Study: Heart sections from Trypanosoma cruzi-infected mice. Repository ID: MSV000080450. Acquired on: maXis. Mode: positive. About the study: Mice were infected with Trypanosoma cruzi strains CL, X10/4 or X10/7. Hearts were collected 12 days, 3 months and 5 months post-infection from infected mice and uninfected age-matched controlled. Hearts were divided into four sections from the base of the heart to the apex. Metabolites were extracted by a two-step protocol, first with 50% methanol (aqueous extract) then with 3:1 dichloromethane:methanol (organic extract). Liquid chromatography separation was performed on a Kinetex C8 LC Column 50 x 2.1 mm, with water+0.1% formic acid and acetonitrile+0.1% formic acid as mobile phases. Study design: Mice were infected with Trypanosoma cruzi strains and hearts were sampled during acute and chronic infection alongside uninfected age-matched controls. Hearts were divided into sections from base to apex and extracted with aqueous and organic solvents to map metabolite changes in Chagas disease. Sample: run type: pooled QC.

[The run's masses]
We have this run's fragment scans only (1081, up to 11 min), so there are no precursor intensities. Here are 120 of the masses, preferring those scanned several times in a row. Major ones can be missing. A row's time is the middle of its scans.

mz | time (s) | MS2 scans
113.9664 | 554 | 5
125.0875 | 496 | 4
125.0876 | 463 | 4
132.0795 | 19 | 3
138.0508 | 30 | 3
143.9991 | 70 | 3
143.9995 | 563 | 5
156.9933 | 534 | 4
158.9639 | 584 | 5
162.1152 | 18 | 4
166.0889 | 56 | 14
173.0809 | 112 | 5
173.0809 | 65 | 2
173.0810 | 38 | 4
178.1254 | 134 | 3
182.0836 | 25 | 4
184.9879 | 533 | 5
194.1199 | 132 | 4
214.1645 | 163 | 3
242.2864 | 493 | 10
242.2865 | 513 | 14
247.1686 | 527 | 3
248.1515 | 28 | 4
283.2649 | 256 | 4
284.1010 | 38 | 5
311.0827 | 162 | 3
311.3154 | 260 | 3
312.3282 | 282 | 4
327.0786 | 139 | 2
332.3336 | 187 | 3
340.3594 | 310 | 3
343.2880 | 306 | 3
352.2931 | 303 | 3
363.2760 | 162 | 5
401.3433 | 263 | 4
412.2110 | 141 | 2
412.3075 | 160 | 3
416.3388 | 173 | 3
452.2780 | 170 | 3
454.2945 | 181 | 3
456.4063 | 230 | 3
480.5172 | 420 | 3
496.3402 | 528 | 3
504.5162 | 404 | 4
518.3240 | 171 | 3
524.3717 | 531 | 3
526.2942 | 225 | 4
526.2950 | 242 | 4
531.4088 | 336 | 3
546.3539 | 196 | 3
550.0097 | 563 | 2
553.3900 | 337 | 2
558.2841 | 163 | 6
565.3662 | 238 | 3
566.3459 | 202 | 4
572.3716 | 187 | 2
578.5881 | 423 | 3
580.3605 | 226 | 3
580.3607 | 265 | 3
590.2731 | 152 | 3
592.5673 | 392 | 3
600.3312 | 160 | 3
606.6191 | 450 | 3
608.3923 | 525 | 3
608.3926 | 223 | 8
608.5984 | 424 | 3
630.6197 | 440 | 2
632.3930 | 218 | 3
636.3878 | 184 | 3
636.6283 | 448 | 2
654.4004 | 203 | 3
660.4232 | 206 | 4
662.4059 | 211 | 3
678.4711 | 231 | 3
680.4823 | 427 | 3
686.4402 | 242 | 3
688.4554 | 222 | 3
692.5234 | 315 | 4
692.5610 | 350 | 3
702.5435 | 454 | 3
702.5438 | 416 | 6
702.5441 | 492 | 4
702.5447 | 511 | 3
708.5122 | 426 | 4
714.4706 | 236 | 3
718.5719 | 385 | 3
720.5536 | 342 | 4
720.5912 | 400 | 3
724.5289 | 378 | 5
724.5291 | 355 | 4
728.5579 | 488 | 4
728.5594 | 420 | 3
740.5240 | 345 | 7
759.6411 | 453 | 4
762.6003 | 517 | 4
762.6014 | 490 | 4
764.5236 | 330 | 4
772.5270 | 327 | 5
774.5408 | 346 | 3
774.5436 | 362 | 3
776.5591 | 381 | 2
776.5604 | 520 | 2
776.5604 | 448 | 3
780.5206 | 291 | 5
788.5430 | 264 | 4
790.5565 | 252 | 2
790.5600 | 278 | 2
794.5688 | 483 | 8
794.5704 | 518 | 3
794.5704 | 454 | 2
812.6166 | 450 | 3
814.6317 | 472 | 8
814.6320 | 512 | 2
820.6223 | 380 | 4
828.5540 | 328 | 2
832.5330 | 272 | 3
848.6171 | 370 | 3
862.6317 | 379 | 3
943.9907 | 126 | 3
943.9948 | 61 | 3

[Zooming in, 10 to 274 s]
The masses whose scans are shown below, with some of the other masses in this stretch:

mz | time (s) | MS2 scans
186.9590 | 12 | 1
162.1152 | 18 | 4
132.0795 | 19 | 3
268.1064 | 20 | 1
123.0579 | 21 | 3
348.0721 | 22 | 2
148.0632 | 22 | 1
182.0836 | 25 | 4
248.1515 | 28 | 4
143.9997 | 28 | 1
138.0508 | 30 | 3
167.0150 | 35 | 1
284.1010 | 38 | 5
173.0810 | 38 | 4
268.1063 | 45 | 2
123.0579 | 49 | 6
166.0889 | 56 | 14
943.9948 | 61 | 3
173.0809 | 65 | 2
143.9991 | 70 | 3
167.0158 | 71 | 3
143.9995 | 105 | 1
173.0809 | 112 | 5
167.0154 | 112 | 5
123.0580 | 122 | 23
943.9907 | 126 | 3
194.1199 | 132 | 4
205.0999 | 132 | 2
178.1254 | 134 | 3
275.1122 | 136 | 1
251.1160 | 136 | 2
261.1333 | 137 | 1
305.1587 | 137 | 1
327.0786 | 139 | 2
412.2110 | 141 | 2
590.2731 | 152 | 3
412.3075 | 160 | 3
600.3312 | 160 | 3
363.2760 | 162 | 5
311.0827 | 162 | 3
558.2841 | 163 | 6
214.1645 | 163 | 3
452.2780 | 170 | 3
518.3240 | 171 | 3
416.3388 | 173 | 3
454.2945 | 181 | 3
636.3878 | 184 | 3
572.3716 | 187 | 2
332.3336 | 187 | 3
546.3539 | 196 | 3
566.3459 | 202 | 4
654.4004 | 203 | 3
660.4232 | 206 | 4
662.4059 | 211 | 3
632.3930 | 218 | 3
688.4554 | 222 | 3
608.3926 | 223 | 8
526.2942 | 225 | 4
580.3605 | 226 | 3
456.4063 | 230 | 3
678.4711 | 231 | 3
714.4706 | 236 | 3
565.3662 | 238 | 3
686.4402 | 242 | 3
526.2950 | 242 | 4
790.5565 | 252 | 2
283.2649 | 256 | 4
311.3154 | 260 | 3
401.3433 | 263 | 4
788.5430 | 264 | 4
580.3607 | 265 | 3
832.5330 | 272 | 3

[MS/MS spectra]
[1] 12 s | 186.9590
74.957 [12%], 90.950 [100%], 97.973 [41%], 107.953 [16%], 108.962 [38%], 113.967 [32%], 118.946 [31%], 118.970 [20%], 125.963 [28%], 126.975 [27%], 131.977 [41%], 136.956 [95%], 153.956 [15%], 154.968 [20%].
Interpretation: Likely inorganic or metal-containing ion. A better scan would help confirm this. Confidence 0.78.

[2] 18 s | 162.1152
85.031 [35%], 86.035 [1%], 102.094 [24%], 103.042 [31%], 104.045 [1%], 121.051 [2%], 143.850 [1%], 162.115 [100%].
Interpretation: Precursor loses C3H9N to 103.042, C2H4O2 to 102.094. Formula: undetermined. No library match.

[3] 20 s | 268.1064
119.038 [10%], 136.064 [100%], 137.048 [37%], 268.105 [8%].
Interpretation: [M+H]+ of C10H13N5O4, probably Adenosine, Nc1ncnc2c1ncn2C1OC(CO)C(O)C1O.

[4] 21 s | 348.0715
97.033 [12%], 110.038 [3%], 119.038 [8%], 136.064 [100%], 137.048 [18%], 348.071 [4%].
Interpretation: [M+H]+ of C10H14N5O7P, probably adenosine 5'-monophosphate, Nc1ncnc2c1ncn2C1OC(COP(=O)(O)O)C(O)C1O. Confidence 0.80.
Candidates for C10H14N5O7P [M+H]+, with the chance of each:
  adenosine 5'-monophosphate, Nc1ncnc2c1ncn2C1OC(COP(=O)(O)O)C(O)C1O 0.80
  3'-AMP, Nc1ncnc2c1ncn2C1OC(CO)C(OP(=O)(O)O)C1O 0.03
  not listed 0.17

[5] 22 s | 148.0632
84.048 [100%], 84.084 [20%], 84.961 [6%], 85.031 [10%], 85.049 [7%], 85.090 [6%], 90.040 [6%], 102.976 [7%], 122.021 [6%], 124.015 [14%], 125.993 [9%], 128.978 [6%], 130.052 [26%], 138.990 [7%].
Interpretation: Precursor loses H2O to 130.052, CH2O2 + H2O to 84.048. Formula: undetermined. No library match.

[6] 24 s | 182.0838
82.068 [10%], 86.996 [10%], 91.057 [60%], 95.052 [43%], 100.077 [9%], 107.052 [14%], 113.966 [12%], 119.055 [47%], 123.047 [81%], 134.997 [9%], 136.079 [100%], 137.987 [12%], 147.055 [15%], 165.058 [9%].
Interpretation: Ion formula probably C6H16NO3S+. A better scan would help confirm this. Confidence 0.74.
Peak formulas, by exact mass:
  91.057 C4H11S+ (loss of C2H5NO3)
  100.077 C5H10NO+
  107.052 C4H11OS+ (loss of C2H5NO2)
  123.047 C4H11O2S+ (loss of C2H5NO)
  136.079 C5H14NOS+ (loss of CH2O2)
  165.058 C6H13O3S+ (loss of NH3)

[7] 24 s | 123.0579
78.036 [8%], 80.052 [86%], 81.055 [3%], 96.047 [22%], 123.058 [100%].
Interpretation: Precursor loses HCN to 96.047, HNCO to 80.052. Formula: undetermined. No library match.

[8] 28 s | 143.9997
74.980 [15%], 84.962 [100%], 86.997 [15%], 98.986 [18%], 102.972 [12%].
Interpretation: Likely inorganic or metal-containing ion. A better scan would help confirm this. Confidence 0.72.

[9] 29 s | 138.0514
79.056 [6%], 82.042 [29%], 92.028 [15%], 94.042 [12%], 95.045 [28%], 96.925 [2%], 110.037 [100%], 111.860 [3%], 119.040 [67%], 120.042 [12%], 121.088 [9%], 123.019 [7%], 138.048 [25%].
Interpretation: Precursor loses HNCO to 95.045. Formula: undetermined. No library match.

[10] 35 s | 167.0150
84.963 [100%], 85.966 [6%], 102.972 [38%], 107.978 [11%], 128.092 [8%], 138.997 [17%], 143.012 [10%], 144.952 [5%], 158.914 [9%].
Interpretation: Likely inorganic or metal-containing ion. Confidence 0.80.

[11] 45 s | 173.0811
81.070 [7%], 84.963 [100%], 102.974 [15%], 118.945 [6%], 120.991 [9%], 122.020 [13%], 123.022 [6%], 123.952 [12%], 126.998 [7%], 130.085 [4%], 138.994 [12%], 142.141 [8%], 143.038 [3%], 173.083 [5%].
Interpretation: Ion formula probably C8H13O4+. A better scan would help confirm this. Much of the strong signal is not assigned to this ion.

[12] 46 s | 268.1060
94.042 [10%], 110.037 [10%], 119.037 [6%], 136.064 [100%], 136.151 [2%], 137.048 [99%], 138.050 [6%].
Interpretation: [M+H]+ of C10H13N5O4, probably Adenosine, Nc1ncnc2c1ncn2C1OC(CO)C(O)C1O. Confidence 0.80. Likely class: Purine nucleosides.
Peak formulas, by exact mass:
  94.042 C6H6O+•
  136.064 C7H8N2O+•
  137.048 C7H7NO2+•
Candidates for C10H13N5O4 [M+H]+, with the chance of each:
  Adenosine, Nc1ncnc2c1ncn2C1OC(CO)C(O)C1O 0.80
  not listed 0.20

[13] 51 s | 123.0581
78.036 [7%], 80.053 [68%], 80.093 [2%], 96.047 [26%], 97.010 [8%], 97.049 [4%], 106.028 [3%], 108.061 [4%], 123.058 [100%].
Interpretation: Precursor loses HCN to 96.047, HNCO to 80.053, CH3NO to 78.036. Formula: undetermined. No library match.

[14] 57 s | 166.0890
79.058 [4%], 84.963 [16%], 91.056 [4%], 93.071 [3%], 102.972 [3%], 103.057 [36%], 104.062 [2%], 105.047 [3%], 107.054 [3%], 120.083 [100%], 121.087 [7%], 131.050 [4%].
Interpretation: Precursor loses CH2O2 to 120.083. Formula candidates: C6H16NO2S+ 0.42. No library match.

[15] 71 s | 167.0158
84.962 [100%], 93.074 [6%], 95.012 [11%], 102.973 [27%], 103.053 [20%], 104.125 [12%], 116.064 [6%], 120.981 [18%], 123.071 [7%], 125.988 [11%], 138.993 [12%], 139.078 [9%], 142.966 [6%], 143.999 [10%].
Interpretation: Likely inorganic or metal-containing ion. Confidence 0.80.

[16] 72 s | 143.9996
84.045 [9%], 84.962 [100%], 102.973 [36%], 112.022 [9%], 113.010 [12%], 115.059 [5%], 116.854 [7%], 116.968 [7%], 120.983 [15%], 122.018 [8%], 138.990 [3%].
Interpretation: Likely inorganic or metal-containing ion. Confidence 0.80.

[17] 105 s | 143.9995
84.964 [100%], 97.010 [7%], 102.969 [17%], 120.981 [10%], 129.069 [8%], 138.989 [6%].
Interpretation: Likely inorganic or metal-containing ion. Confidence 0.80.

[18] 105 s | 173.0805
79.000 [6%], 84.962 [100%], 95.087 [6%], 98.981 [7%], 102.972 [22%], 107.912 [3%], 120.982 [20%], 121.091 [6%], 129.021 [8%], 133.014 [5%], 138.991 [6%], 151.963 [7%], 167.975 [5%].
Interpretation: Likely inorganic or metal-containing ion. Confidence 0.80.

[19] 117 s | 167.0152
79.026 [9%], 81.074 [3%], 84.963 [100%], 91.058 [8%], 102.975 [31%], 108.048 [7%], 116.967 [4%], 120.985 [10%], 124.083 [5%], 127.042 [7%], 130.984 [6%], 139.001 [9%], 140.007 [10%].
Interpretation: Likely inorganic or metal-containing ion. Confidence 0.80.

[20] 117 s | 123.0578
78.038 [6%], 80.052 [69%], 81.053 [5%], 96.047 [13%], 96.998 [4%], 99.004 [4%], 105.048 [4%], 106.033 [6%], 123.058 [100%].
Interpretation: Precursor loses HCN to 96.047, HNCO to 80.052. Formula: undetermined. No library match.

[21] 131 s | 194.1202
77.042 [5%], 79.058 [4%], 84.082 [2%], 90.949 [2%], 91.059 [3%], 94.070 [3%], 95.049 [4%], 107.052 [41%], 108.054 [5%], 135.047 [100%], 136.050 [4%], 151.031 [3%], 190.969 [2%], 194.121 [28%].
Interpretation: Precursor loses C3H9N to 135.047. Formula candidates: C8H20NO2S+ 0.26. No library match.

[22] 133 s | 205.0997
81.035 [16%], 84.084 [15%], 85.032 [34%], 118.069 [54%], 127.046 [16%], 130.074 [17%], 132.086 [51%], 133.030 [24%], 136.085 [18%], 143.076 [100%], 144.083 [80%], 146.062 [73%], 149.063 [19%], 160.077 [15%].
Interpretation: Precursor loses CH3NO to 160.077. Formula: undetermined. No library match.

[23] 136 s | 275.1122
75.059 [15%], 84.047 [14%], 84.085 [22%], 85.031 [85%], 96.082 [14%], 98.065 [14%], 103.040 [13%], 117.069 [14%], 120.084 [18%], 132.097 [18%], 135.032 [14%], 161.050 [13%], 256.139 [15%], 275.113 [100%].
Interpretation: Ion formula probably C12H19O7+. Much of the strong signal is not assigned to this ion.

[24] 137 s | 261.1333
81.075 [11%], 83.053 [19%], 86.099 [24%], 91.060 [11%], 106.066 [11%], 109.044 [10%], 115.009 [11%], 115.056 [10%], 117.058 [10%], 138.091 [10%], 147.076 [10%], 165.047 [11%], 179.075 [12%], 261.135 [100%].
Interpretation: Fragments with one fitting formula: 106.066 C7H8N+. Formula: undetermined. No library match.

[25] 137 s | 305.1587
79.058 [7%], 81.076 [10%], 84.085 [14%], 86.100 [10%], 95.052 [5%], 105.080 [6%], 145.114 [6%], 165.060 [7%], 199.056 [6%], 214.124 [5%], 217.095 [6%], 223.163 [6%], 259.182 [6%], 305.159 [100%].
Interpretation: Formula: undetermined. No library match.

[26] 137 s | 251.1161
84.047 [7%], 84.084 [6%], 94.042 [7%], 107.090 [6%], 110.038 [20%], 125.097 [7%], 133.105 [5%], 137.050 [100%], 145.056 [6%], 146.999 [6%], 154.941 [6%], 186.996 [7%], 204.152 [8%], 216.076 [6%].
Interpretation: The ion is C11H15N4O3+. A better scan would help confirm this. Much of the strong signal is not assigned to this ion.

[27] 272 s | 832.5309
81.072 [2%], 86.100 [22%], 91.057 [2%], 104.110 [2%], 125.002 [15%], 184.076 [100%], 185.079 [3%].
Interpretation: Ion formula probably C45H80KNO8P+.

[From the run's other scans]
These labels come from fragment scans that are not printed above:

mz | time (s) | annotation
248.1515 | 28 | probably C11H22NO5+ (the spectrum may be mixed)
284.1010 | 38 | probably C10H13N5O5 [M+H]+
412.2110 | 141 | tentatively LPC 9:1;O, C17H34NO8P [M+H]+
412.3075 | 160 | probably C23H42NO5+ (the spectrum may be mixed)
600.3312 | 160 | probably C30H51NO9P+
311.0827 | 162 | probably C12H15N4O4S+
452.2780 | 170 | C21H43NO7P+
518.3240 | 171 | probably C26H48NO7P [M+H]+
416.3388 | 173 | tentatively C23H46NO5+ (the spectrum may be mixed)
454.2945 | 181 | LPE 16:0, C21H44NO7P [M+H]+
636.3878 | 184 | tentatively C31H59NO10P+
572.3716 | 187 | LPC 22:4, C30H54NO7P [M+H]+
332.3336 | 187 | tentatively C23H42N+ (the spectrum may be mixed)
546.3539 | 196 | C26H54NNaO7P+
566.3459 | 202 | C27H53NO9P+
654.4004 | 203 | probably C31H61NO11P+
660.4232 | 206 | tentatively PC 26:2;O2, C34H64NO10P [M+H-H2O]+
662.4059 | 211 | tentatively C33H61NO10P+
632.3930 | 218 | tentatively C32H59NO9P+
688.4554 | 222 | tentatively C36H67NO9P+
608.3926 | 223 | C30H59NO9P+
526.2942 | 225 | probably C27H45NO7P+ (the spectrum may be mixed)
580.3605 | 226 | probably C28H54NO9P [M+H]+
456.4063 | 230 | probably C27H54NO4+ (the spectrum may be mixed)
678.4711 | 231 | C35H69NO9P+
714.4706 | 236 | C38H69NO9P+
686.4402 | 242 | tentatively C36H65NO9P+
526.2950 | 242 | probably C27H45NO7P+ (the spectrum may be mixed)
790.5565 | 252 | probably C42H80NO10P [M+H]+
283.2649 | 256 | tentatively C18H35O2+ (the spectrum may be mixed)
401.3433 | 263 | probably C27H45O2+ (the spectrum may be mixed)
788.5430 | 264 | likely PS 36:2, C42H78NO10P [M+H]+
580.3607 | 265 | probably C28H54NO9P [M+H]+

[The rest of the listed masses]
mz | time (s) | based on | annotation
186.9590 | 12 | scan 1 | probably an inorganic or metal-containing ion
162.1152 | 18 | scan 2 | unlabelled
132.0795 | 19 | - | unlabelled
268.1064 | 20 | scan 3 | likely Adenosine, C10H13N5O4 [M+H]+
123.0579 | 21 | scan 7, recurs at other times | unlabelled (perhaps background, or a peak's tail)
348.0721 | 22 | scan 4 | likely adenosine 5'-monophosphate, C10H14N5O7P [M+H]+
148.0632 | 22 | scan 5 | unlabelled
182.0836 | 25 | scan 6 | tentatively C6H16NO3S+
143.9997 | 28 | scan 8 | probably an inorganic or metal-containing ion
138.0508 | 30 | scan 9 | unlabelled
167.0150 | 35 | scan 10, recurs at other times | probably an inorganic or metal-containing ion (perhaps background, or a peak's tail)
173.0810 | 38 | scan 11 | tentatively C8H13O4+ (the spectrum may be mixed)
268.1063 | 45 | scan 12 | likely Adenosine, C10H13N5O4 [M+H]+
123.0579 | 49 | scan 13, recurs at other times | unlabelled (perhaps background, or a peak's tail)
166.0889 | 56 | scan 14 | unlabelled
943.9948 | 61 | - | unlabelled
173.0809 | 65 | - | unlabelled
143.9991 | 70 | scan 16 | probably an inorganic or metal-containing ion
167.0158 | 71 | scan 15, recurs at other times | probably an inorganic or metal-containing ion (perhaps background, or a peak's tail)
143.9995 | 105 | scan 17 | probably an inorganic or metal-containing ion
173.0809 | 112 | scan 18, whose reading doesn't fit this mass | unlabelled
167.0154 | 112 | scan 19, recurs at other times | probably an inorganic or metal-containing ion (perhaps background, or a peak's tail)
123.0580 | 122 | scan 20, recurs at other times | unlabelled (perhaps background, or a peak's tail)
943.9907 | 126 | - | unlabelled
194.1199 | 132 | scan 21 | unlabelled
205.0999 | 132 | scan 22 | unlabelled
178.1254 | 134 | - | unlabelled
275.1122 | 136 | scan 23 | tentatively C12H19O7+ (the spectrum may be mixed)
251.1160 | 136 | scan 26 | probably C11H15N4O3+ (the spectrum may be mixed)
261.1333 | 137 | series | likely a PEG-type polymer or detergent, in a series with steps of C2H4O
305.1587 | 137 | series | likely a PEG-type polymer or detergent, in a series with steps of C2H4O
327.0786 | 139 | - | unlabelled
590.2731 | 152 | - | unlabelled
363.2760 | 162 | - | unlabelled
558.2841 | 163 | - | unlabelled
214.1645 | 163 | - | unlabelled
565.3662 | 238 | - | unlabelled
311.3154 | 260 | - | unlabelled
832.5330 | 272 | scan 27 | tentatively C45H80KNO8P+